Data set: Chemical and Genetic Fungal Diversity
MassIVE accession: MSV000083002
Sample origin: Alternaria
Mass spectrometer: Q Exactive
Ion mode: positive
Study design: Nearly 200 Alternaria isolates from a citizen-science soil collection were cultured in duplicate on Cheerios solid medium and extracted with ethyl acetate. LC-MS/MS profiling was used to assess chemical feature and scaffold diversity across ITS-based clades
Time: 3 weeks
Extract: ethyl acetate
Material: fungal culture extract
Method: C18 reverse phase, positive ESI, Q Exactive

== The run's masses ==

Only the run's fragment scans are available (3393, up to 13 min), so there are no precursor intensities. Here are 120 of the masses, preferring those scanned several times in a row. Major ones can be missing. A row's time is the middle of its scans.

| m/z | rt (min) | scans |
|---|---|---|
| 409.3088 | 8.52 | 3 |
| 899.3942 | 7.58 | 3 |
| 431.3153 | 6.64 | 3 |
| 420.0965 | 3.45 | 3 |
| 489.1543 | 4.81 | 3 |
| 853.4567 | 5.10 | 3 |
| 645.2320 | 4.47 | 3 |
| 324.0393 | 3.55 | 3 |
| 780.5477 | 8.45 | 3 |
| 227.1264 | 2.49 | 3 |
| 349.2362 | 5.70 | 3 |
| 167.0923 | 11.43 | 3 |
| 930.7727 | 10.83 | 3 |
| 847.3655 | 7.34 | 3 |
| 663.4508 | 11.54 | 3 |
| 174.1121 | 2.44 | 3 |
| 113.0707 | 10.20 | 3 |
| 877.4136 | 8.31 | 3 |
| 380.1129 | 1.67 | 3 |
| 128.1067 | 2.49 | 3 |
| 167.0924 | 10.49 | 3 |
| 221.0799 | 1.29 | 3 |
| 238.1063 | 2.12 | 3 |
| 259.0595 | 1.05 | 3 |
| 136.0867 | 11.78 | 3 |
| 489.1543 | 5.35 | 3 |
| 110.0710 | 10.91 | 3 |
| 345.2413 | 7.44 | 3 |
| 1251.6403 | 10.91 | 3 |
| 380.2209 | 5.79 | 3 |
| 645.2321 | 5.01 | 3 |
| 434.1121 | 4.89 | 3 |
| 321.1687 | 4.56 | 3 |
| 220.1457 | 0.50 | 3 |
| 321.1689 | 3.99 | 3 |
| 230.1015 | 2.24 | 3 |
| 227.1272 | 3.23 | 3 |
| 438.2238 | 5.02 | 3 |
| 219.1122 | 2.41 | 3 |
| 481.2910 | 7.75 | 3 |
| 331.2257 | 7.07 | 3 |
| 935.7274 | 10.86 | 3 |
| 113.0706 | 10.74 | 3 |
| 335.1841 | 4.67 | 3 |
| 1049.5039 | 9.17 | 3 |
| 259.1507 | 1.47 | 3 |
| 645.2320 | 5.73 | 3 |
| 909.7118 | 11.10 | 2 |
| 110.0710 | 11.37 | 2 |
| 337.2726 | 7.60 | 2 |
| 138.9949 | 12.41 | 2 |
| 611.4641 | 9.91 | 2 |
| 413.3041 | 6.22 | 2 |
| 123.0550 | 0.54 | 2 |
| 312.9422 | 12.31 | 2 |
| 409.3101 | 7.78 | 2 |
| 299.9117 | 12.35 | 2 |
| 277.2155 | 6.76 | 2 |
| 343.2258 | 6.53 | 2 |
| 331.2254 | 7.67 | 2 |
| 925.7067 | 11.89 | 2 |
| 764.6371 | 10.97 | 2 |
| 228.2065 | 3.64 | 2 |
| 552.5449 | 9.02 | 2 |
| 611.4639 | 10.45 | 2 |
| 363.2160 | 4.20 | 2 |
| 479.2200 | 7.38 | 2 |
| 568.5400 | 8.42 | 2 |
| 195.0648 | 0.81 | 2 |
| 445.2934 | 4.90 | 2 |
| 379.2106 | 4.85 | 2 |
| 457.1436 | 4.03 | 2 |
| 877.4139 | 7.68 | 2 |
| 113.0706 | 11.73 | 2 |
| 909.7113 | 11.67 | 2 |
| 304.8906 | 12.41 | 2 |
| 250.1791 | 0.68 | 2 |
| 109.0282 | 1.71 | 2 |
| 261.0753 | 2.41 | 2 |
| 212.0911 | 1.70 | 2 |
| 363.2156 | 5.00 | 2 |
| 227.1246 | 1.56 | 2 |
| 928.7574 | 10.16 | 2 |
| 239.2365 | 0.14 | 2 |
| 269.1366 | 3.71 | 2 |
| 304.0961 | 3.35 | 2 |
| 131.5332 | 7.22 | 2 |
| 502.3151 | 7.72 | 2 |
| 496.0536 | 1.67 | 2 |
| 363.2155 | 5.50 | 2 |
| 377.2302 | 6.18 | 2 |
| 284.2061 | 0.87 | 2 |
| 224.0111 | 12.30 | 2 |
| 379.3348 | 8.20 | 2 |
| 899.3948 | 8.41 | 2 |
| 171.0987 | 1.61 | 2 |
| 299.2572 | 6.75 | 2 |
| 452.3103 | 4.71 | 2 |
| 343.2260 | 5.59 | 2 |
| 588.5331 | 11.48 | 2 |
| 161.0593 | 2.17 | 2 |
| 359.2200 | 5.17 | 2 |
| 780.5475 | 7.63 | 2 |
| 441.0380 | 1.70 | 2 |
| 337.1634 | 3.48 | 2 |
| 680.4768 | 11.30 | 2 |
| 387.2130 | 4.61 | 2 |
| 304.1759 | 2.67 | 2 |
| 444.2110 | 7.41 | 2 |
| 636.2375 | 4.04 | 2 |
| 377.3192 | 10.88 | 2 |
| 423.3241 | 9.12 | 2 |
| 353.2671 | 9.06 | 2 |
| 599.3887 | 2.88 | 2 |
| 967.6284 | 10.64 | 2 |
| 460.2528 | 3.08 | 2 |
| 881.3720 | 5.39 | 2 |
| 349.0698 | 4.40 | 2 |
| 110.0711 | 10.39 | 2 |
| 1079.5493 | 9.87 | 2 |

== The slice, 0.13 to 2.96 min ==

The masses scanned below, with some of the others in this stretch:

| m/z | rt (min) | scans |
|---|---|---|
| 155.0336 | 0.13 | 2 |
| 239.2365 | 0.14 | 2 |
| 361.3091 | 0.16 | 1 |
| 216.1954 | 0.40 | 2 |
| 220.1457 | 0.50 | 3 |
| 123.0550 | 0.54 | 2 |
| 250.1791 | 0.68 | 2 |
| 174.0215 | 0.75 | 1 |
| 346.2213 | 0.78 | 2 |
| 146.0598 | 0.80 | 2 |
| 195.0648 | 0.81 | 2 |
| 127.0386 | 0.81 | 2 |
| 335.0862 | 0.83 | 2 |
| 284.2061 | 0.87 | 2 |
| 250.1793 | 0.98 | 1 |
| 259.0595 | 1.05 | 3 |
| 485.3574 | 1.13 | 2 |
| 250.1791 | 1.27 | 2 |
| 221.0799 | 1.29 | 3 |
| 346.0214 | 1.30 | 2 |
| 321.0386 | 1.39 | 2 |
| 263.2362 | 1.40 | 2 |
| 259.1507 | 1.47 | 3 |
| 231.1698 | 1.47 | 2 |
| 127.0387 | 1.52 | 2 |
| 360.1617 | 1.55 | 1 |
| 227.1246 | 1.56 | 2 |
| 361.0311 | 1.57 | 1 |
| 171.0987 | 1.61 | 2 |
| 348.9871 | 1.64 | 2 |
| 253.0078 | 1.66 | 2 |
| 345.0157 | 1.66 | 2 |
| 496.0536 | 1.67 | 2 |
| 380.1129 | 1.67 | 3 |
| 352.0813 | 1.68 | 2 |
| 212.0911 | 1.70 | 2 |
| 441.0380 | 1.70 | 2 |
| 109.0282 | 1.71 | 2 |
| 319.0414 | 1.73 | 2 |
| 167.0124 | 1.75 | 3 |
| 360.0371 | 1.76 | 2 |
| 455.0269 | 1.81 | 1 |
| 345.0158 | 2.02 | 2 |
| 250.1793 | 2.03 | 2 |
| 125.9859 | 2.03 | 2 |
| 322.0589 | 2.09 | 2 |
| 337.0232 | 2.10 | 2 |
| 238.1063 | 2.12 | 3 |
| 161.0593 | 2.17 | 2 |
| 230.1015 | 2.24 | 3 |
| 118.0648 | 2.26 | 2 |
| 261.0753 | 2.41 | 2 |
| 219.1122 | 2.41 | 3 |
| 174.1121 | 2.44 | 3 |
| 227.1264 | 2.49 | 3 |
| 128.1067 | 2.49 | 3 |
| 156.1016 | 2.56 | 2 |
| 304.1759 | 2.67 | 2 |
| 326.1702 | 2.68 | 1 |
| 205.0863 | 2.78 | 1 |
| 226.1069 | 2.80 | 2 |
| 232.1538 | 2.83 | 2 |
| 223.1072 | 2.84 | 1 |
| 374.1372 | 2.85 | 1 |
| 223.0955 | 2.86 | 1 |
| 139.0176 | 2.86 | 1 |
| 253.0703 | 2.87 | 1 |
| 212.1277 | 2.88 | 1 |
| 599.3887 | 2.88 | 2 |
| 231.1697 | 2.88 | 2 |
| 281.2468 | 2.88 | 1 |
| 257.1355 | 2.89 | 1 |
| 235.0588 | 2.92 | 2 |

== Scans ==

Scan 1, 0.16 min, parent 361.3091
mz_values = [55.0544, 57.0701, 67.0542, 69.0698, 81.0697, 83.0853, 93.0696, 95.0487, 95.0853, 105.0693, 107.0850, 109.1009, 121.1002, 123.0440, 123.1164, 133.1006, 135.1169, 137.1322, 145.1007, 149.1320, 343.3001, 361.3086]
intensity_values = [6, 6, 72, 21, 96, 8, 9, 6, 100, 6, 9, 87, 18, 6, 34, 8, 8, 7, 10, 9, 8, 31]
Composition C24H41O2+; not identified further. Estimated probability 1.00.
Peak formulas, by exact mass: 361.3086 = precursor | 149.1320 = C11H17+ | 145.1007 = C11H13+ | 137.1322 = C10H17+ | 135.1169 = C10H15+ | 133.1006 = C10H13+ | 123.1164 = C9H15+ | 123.0440 = C7H7O2+ | 121.1002 = C9H13+ | 109.1009 = C8H13+ | 107.0850 = C8H11+ | 105.0693 = C8H9+ | 95.0853 = C7H11+ | 95.0487 = C6H7O+ | 93.0696 = C7H9+ | 83.0853 = C6H11+ | 81.0697 = C6H9+ | 69.0698 = C5H9+ | 67.0542 = C5H7+ | 57.0701 = C4H9+ | 55.0544 = C4H7+

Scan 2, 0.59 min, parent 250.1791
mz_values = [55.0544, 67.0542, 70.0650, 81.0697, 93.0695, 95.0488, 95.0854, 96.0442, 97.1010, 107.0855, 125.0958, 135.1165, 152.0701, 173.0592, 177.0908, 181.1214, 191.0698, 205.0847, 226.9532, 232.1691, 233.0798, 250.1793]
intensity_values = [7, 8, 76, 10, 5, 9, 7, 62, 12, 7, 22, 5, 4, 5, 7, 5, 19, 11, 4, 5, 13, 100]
C15H24NO2+; most likely C15H23NO2 as [M+H]+. No structure assigned. Estimated probability 0.85.
Candidates for C15H23NO2 [M+H]+, with the chance of each: 1-(2,3-dihydro-1H-pyrrol-1-yl)-2-methyldec-8-ene-1,3-dione, CC=CCCCCC(=O)C(C)C(=O)N1C=CCC1 0.45 | CC=CCCCCC1=C(C)C(=O)N2CCCC2O1 0.05 | not listed 0.50
Peak formulas, by exact mass: 250.1793 = precursor | 232.1691 = C15H22NO+ | 181.1214 = C11H17O2+ | 177.0908 = C11H13O2+ | 152.0701 = C8H10NO2+ | 135.1165 = C10H15+ | 125.0958 = C8H13O+ | 107.0855 = C8H11+ | 97.1010 = C7H13+ | 96.0442 = C5H6NO+ | 95.0854 = C7H11+ | 95.0488 = C6H7O+ | 93.0695 = C7H9+ | 81.0697 = C6H9+ | 70.0650 = C4H8N+ | 67.0542 = C5H7+ | 55.0544 = C4H7+

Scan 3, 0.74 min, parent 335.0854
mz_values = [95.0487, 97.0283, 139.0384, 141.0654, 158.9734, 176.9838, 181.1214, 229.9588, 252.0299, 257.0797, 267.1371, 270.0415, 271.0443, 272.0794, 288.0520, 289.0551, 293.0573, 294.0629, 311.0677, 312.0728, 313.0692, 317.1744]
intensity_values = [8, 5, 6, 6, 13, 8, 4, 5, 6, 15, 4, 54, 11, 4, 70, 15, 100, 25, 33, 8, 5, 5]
Likely calcium adduct ion: CaC11H21NO8+. Estimated probability 0.54.

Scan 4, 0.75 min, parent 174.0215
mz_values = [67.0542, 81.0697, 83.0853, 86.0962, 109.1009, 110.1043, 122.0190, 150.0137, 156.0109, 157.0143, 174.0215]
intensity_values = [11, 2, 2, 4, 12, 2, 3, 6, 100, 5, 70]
Ion formula probably C6H8NO3S+. Estimated probability 0.64.
Candidates for C6H7NO3S [M+H]+, with the chance of each: 2-(1-hydroxyethyl)-1,3-thiazole-4-carboxylic acid, CC(O)c1nc(C(=O)O)cs1 0.14 | not listed 0.86
Peak formulas, by exact mass: 174.0215 = precursor | 156.0109 = C6H6NO2S+ | 67.0542 = C5H7+

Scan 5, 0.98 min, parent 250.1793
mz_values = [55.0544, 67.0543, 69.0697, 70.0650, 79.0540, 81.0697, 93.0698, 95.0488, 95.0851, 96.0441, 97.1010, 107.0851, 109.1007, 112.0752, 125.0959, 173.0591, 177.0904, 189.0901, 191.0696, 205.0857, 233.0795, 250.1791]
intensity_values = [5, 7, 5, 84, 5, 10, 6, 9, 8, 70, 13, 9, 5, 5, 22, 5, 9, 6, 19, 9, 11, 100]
C15H24NO2+; most likely C15H23NO2 as [M+H]+. No structure assigned. Estimated probability 0.85.
Candidates for C15H23NO2 [M+H]+, with the chance of each: 1-(2,3-dihydro-1H-pyrrol-1-yl)-2-methyldec-8-ene-1,3-dione, CC=CCCCCC(=O)C(C)C(=O)N1C=CCC1 0.45 | CC=CCCCCC1=C(C)C(=O)N2CCCC2O1 0.05 | not listed 0.50
Peak formulas, by exact mass: 250.1791 = precursor | 177.0904 = C11H13O2+ | 125.0959 = C8H13O+ | 112.0752 = C6H10NO+ | 109.1007 = C8H13+ | 107.0851 = C8H11+ | 97.1010 = C7H13+ | 96.0441 = C5H6NO+ | 95.0851 = C7H11+ | 95.0488 = C6H7O+ | 93.0698 = C7H9+ | 81.0697 = C6H9+ | 79.0540 = C6H7+ | 70.0650 = C4H8N+ | 69.0697 = C5H9+ | 67.0543 = C5H7+ | 55.0544 = C4H7+

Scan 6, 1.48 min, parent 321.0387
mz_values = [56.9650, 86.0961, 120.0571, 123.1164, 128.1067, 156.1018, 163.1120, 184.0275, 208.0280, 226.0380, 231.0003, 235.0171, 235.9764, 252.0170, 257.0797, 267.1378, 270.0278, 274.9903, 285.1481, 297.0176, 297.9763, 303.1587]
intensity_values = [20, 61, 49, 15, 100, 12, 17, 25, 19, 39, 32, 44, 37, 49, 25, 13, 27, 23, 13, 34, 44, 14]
Likely metal adduct ion. Estimated probability 0.59.

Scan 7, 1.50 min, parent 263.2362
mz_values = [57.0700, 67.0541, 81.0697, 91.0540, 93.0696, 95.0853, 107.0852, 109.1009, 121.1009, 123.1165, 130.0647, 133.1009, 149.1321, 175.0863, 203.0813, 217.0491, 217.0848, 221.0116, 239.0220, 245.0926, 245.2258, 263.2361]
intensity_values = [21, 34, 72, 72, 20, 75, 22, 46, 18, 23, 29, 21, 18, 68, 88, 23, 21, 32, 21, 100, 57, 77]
Composition C18H31O+; not identified further. Estimated probability 1.00.
Peak formulas, by exact mass: 263.2361 = precursor | 245.2258 = C18H29+ | 149.1321 = C11H17+ | 133.1009 = C10H13+ | 123.1165 = C9H15+ | 121.1009 = C9H13+ | 109.1009 = C8H13+ | 107.0852 = C8H11+ | 95.0853 = C7H11+ | 93.0696 = C7H9+ | 91.0540 = C7H7+ | 81.0697 = C6H9+ | 67.0541 = C5H7+ | 57.0700 = C4H9+

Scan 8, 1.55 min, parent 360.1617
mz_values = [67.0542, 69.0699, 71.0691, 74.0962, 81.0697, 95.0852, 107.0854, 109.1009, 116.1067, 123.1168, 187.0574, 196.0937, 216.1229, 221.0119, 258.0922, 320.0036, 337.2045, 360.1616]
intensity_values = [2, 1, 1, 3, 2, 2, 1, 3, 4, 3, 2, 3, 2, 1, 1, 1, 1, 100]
Ion formula probably C14H27NNaO8+. Estimated probability 0.68.
Peak formulas, by exact mass: 360.1616 = precursor | 216.1229 = C10H18NO4+ | 196.0937 = C8H15NNaO3+ | 187.0574 = C6H12NaO5+ | 123.1168 = C9H15+ | 116.1067 = C6H14NO+ | 109.1009 = C8H13+ | 107.0854 = C8H11+ | 95.0852 = C7H11+ | 81.0697 = C6H9+ | 74.0962 = C4H12N+ | 69.0699 = C5H9+ | 67.0542 = C5H7+

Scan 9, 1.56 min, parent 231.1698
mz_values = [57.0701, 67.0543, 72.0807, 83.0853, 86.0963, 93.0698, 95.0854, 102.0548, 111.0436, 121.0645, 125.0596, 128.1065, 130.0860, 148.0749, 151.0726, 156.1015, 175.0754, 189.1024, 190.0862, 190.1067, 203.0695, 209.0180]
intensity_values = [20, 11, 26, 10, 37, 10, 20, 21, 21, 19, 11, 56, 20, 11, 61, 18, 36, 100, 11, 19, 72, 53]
Ion formula probably C11H23N2O3+. A better scan would help confirm this.

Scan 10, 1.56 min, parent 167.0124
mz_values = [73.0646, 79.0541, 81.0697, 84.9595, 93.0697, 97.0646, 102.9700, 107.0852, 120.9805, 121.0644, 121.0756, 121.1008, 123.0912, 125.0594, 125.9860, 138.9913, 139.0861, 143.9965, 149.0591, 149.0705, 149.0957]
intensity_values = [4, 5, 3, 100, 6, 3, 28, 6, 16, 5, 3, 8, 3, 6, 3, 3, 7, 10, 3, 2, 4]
Likely inorganic or metal-containing ion. Estimated probability 0.80.

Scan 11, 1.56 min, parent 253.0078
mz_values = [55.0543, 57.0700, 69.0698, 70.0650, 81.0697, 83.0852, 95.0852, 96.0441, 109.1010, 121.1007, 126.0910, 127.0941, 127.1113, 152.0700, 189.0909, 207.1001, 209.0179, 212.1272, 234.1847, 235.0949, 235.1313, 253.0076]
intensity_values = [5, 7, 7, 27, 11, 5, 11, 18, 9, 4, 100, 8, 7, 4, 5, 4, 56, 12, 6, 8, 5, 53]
Mass differences fit CO2 to 209.0179.

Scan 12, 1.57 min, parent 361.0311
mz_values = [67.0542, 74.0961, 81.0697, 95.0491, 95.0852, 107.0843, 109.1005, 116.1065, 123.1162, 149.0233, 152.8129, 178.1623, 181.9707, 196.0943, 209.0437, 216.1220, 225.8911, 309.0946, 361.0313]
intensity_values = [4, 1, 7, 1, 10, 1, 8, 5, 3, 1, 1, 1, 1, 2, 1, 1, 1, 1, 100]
Ion formula probably C15H14KO8+. Another ion of the same compound would help confirm this. Estimated probability 0.72.
Peak formulas, by exact mass: 361.0313 = precursor | 209.0437 = C10H9O5+ | 149.0233 = C8H5O3+ | 107.0843 = C8H11+ | 95.0852 = C7H11+ | 95.0491 = C6H7O+ | 81.0697 = C6H9+ | 67.0542 = C5H7+

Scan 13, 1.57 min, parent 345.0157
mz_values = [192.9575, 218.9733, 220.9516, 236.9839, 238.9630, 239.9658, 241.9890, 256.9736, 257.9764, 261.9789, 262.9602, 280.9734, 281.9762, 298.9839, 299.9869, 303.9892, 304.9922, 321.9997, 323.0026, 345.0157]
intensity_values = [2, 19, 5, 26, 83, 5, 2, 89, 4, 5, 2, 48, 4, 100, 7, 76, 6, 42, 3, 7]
Likely inorganic or metal-containing ion. Estimated probability 0.80.

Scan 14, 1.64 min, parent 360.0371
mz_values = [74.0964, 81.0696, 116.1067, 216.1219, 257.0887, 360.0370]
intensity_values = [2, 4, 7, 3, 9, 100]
Small ions: 116.1067 C6H14NO+, 81.0696 C6H9+, 74.0964 C4H12N+.

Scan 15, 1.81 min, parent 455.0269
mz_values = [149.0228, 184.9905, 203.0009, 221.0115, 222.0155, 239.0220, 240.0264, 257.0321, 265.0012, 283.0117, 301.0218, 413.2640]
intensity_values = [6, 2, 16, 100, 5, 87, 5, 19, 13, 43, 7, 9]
Formula only (level 4): ion C18H15O12S+; adduct uncertain.
Peak formulas, by exact mass: 265.0012 = C8H9O8S+ | 221.0115 = C7H9O6S+ | 203.0009 = C7H7O5S+ | 149.0228 = C8H5O3+

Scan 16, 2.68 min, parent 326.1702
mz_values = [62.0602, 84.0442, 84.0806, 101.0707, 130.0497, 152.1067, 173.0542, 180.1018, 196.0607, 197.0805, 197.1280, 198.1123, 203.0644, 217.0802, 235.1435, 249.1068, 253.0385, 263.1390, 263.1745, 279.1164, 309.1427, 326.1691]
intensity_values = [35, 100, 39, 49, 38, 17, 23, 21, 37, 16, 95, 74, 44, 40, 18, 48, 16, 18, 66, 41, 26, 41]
Composition C15H24N3O5+; not identified further. Estimated probability 0.97. Class: Carboxylic acids and derivatives.
Peak formulas, by exact mass: 326.1691 = precursor | 309.1427 = C15H21N2O5+ | 263.1390 = C14H19N2O3+ | 235.1435 = C13H19N2O2+ | 198.1123 = C10H16NO3+ | 197.1280 = C10H17N2O2+ | 197.0805 = C10H13O4+ | 196.0607 = C9H10NO4+ | 180.1018 = C10H14NO2+ | 152.1067 = C9H14NO+ | 130.0497 = C5H8NO3+ | 101.0707 = C4H9N2O+ | 84.0806 = C5H10N+ | 84.0442 = C4H6NO+ | 62.0602 = C2H8NO+

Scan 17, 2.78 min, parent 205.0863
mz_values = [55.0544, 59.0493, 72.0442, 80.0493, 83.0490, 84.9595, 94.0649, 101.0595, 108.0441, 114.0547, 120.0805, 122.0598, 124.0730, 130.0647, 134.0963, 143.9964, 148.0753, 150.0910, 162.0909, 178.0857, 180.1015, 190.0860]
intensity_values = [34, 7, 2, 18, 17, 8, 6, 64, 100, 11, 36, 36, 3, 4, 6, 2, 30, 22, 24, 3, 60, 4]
Small ions: 94.0649 C6H8N+, 83.0490 C5H7O+, 80.0493 C5H6N+, 59.0493 C3H7O+, 55.0544 C4H7+.

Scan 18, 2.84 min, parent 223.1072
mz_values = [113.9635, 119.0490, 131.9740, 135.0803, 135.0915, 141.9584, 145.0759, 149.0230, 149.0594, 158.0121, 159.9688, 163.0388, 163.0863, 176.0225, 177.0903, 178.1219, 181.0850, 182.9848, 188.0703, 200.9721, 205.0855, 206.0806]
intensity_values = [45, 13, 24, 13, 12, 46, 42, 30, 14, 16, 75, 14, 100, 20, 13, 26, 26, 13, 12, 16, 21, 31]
C11H15N2O3+; most likely C11H14N2O3 as [M+H]+. No structure assigned. Estimated probability 0.74.
Peak formulas, by exact mass: 206.0806 = C11H12NO3+ | 188.0703 = C11H10NO2+ | 181.0850 = C10H13O3+ | 163.0863 = C9H11N2O+ | 163.0388 = C9H7O3+ | 149.0594 = C9H9O2+ | 149.0230 = C8H5O3+ | 145.0759 = C9H9N2+ | 135.0915 = C8H11N2+ | 135.0803 = C9H11O+ | 119.0490 = C8H7O+

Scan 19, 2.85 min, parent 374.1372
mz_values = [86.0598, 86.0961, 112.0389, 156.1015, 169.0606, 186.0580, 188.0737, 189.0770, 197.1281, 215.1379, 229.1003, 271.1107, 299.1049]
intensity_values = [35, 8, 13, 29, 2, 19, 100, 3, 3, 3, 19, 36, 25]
C15H24N3O6S+; most likely C15H23N3O6S as [M+H]+. No structure assigned. Estimated probability 0.83. Class: Carboxylic acids and derivatives.
Peak formulas, by exact mass: 299.1049 = C13H19N2O4S+ | 271.1107 = C12H19N2O3S+ | 229.1003 = C10H17N2O2S+ | 188.0737 = C8H14NO2S+ | 186.0580 = C8H12NO2S+ | 156.1015 = C8H14NO2+ | 112.0389 = C5H6NO2+ | 86.0961 = C5H12N+ | 86.0598 = C4H8NO+

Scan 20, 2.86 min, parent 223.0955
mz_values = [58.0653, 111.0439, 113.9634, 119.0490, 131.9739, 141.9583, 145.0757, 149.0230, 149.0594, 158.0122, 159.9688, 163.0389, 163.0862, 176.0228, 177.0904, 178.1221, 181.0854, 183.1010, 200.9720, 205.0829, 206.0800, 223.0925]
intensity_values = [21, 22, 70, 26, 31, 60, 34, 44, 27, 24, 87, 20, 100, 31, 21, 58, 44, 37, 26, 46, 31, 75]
Mass differences fit C2H2O to 181.0854, CH2O2 to 177.0904. Small ions: 145.0757 C9H9N2+, 111.0439 C6H7O2+, 58.0653 C3H8N+.

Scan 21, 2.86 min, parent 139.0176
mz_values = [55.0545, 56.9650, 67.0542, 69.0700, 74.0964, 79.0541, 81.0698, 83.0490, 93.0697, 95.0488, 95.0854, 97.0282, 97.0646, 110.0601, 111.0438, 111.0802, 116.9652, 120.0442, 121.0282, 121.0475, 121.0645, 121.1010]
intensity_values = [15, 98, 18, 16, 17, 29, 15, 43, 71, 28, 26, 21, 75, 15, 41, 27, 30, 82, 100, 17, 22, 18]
Small ions: 55.0545 C4H7+.

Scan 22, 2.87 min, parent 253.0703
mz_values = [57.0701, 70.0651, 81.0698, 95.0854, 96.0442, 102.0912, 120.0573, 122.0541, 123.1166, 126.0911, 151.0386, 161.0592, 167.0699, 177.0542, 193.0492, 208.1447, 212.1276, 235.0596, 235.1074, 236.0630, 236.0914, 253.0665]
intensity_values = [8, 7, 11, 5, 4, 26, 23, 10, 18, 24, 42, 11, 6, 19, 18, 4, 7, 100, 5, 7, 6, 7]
C12H13O6+; most likely C12H12O6 as [M+H]+. No structure assigned. Estimated probability 0.90.
Peak formulas, by exact mass: 235.0596 = C12H11O5+ | 193.0492 = C10H9O4+ | 177.0542 = C10H9O3+ | 167.0699 = C9H11O3+ | 161.0592 = C10H9O2+ | 151.0386 = C8H7O3+ | 120.0573 = C8H8O+• | 81.0698 = C6H9+ | 57.0701 = C4H9+

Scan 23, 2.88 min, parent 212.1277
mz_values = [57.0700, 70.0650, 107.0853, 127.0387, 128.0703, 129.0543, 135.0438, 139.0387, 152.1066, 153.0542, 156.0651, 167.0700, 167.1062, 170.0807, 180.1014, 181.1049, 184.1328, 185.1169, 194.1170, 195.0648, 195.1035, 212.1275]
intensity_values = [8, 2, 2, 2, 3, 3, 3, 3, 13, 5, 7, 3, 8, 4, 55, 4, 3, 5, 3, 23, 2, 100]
C11H18NO3+; most likely C11H17NO3 as [M+H]+. No structure assigned. Estimated probability 0.83.
Peak formulas, by exact mass: 212.1275 = precursor | 194.1170 = C11H16NO2+ | 185.1169 = C10H17O3+ | 184.1328 = C10H18NO2+ | 180.1014 = C10H14NO2+ | 170.0807 = C8H12NO3+ | 167.1062 = C10H15O2+ | 167.0700 = C9H11O3+ | 156.0651 = C7H10NO3+ | 153.0542 = C8H9O3+ | 152.1066 = C9H14NO+ | 139.0387 = C7H7O3+ | 135.0438 = C8H7O2+ | 129.0543 = C6H9O3+ | 128.0703 = C6H10NO2+ | 127.0387 = C6H7O3+ | 57.0700 = C4H9+

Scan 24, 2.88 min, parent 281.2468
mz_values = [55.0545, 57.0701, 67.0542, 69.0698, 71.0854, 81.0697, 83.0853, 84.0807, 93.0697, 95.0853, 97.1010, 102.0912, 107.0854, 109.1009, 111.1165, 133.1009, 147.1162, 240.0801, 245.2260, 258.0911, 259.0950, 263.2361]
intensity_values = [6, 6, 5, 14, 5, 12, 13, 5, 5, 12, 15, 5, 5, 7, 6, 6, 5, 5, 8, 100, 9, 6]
Composition C18H33O2+; not identified further. Much of the strong signal is not assigned to this ion.

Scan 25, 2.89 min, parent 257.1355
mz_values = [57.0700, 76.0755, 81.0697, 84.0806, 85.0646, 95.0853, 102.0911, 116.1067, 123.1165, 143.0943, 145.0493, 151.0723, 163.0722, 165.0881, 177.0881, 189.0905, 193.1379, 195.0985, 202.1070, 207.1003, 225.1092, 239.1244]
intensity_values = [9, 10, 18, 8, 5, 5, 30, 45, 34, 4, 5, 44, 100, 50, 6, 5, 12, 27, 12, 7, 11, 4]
Ion formula probably C11H22NaO5+. The call may need more than this one scan. Estimated probability 0.58.
Peak formulas, by exact mass: 225.1092 = C10H18NaO4+ | 195.0985 = C9H16NaO3+ | 165.0881 = C8H14NaO2+ | 151.0723 = C7H12NaO2+ | 145.0493 = C6H9O4+ | 123.1165 = C9H15+ | 95.0853 = C7H11+ | 85.0646 = C5H9O+ | 81.0697 = C6H9+ | 57.0700 = C4H9+

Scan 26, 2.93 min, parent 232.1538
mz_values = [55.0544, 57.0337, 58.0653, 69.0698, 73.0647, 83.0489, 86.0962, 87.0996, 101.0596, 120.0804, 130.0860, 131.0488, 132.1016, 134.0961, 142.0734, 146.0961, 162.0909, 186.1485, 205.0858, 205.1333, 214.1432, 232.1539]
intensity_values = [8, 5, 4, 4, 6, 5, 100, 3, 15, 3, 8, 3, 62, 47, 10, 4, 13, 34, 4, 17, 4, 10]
Ion formula probably C11H22NO4+. A better scan would help confirm this. Estimated probability 0.84.
Peak formulas, by exact mass: 232.1539 = precursor | 186.1485 = C10H20NO2+ | 162.0909 = C10H12NO+ | 146.0961 = C10H12N+ | 134.0961 = C9H12N+ | 132.1016 = C6H14NO2+ | 130.0860 = C6H12NO2+ | 101.0596 = C5H9O2+ | 86.0962 = C5H12N+ | 83.0489 = C5H7O+ | 73.0647 = C4H9O+ | 69.0698 = C5H9+ | 58.0653 = C3H8N+ | 57.0337 = C3H5O+ | 55.0544 = C4H7+

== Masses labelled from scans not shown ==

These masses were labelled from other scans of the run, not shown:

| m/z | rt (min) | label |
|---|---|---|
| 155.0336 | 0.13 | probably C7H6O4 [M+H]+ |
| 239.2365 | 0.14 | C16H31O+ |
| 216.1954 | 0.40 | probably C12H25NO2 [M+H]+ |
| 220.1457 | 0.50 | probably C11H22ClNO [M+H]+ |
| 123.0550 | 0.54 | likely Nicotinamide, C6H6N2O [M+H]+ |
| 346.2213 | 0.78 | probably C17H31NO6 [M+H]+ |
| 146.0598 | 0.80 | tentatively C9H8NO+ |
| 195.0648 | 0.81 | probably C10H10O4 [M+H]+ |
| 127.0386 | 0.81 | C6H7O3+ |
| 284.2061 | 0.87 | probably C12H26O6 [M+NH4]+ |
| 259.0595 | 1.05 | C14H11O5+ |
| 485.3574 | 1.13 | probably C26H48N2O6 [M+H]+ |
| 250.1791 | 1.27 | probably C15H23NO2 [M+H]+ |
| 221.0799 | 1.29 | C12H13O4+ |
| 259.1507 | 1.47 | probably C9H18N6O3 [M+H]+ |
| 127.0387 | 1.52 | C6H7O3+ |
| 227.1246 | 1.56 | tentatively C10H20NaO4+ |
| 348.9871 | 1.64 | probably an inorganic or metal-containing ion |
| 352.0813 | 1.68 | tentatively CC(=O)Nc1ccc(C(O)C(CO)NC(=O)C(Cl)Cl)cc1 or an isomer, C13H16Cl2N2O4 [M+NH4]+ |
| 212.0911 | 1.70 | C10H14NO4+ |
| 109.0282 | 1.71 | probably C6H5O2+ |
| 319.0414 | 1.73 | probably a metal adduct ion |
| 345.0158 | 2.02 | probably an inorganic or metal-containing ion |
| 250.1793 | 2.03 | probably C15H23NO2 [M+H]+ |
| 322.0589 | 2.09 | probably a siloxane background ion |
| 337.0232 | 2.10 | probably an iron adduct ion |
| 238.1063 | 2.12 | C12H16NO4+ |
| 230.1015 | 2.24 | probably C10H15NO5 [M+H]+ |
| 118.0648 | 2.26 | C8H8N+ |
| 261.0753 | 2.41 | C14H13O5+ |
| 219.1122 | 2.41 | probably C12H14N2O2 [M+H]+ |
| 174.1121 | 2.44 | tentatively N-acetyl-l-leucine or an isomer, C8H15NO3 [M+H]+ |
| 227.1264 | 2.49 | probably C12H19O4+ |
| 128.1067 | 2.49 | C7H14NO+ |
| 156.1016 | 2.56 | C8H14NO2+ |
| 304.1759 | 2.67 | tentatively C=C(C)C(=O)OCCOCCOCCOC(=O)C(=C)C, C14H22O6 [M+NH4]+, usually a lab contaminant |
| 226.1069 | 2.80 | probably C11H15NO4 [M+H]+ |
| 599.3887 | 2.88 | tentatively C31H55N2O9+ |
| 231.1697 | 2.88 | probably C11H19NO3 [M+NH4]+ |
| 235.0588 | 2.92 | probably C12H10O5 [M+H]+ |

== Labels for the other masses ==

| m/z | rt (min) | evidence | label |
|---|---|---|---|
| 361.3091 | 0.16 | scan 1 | C24H41O2+ |
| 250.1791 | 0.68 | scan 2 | probably C15H23NO2 [M+H]+ |
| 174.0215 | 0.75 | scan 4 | tentatively C6H8NO3S+ |
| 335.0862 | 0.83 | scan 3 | probably a calcium adduct ion |
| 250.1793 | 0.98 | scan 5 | probably C15H23NO2 [M+H]+ |
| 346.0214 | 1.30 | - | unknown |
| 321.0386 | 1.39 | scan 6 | probably a metal adduct ion |
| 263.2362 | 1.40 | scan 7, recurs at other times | C18H31O+ (perhaps background, or a peak's tail) |
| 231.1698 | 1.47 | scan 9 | tentatively C11H23N2O3+ |
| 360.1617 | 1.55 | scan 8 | tentatively C14H27NNaO8+ |
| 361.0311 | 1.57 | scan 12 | tentatively C15H14KO8+ |
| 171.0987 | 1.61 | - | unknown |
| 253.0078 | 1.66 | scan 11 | unknown |
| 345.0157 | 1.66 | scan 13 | probably an inorganic or metal-containing ion |
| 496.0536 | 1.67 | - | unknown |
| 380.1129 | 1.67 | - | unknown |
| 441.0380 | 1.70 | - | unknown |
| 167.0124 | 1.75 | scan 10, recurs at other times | probably an inorganic or metal-containing ion (perhaps background, or a peak's tail) |
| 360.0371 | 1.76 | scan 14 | unknown |
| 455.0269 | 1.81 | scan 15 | C18H15O12S+ |
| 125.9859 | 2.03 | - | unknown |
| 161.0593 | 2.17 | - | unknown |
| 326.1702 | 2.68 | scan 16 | C15H24N3O5+ |
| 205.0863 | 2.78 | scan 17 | unknown |
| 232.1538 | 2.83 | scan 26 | tentatively C11H22NO4+ |
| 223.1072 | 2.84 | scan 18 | probably C11H14N2O3 [M+H]+ |
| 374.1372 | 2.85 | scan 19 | probably C15H23N3O6S [M+H]+ |
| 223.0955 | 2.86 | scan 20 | unknown |
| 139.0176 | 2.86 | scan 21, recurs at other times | unknown (perhaps background, or a peak's tail) |
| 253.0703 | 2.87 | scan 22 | probably C12H12O6 [M+H]+ |
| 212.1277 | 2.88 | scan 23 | probably C11H17NO3 [M+H]+ |
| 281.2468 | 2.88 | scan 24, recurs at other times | probably C18H33O2+ (the spectrum may be mixed) (perhaps background, or a peak's tail) |
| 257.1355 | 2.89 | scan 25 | tentatively C11H22NaO5+ |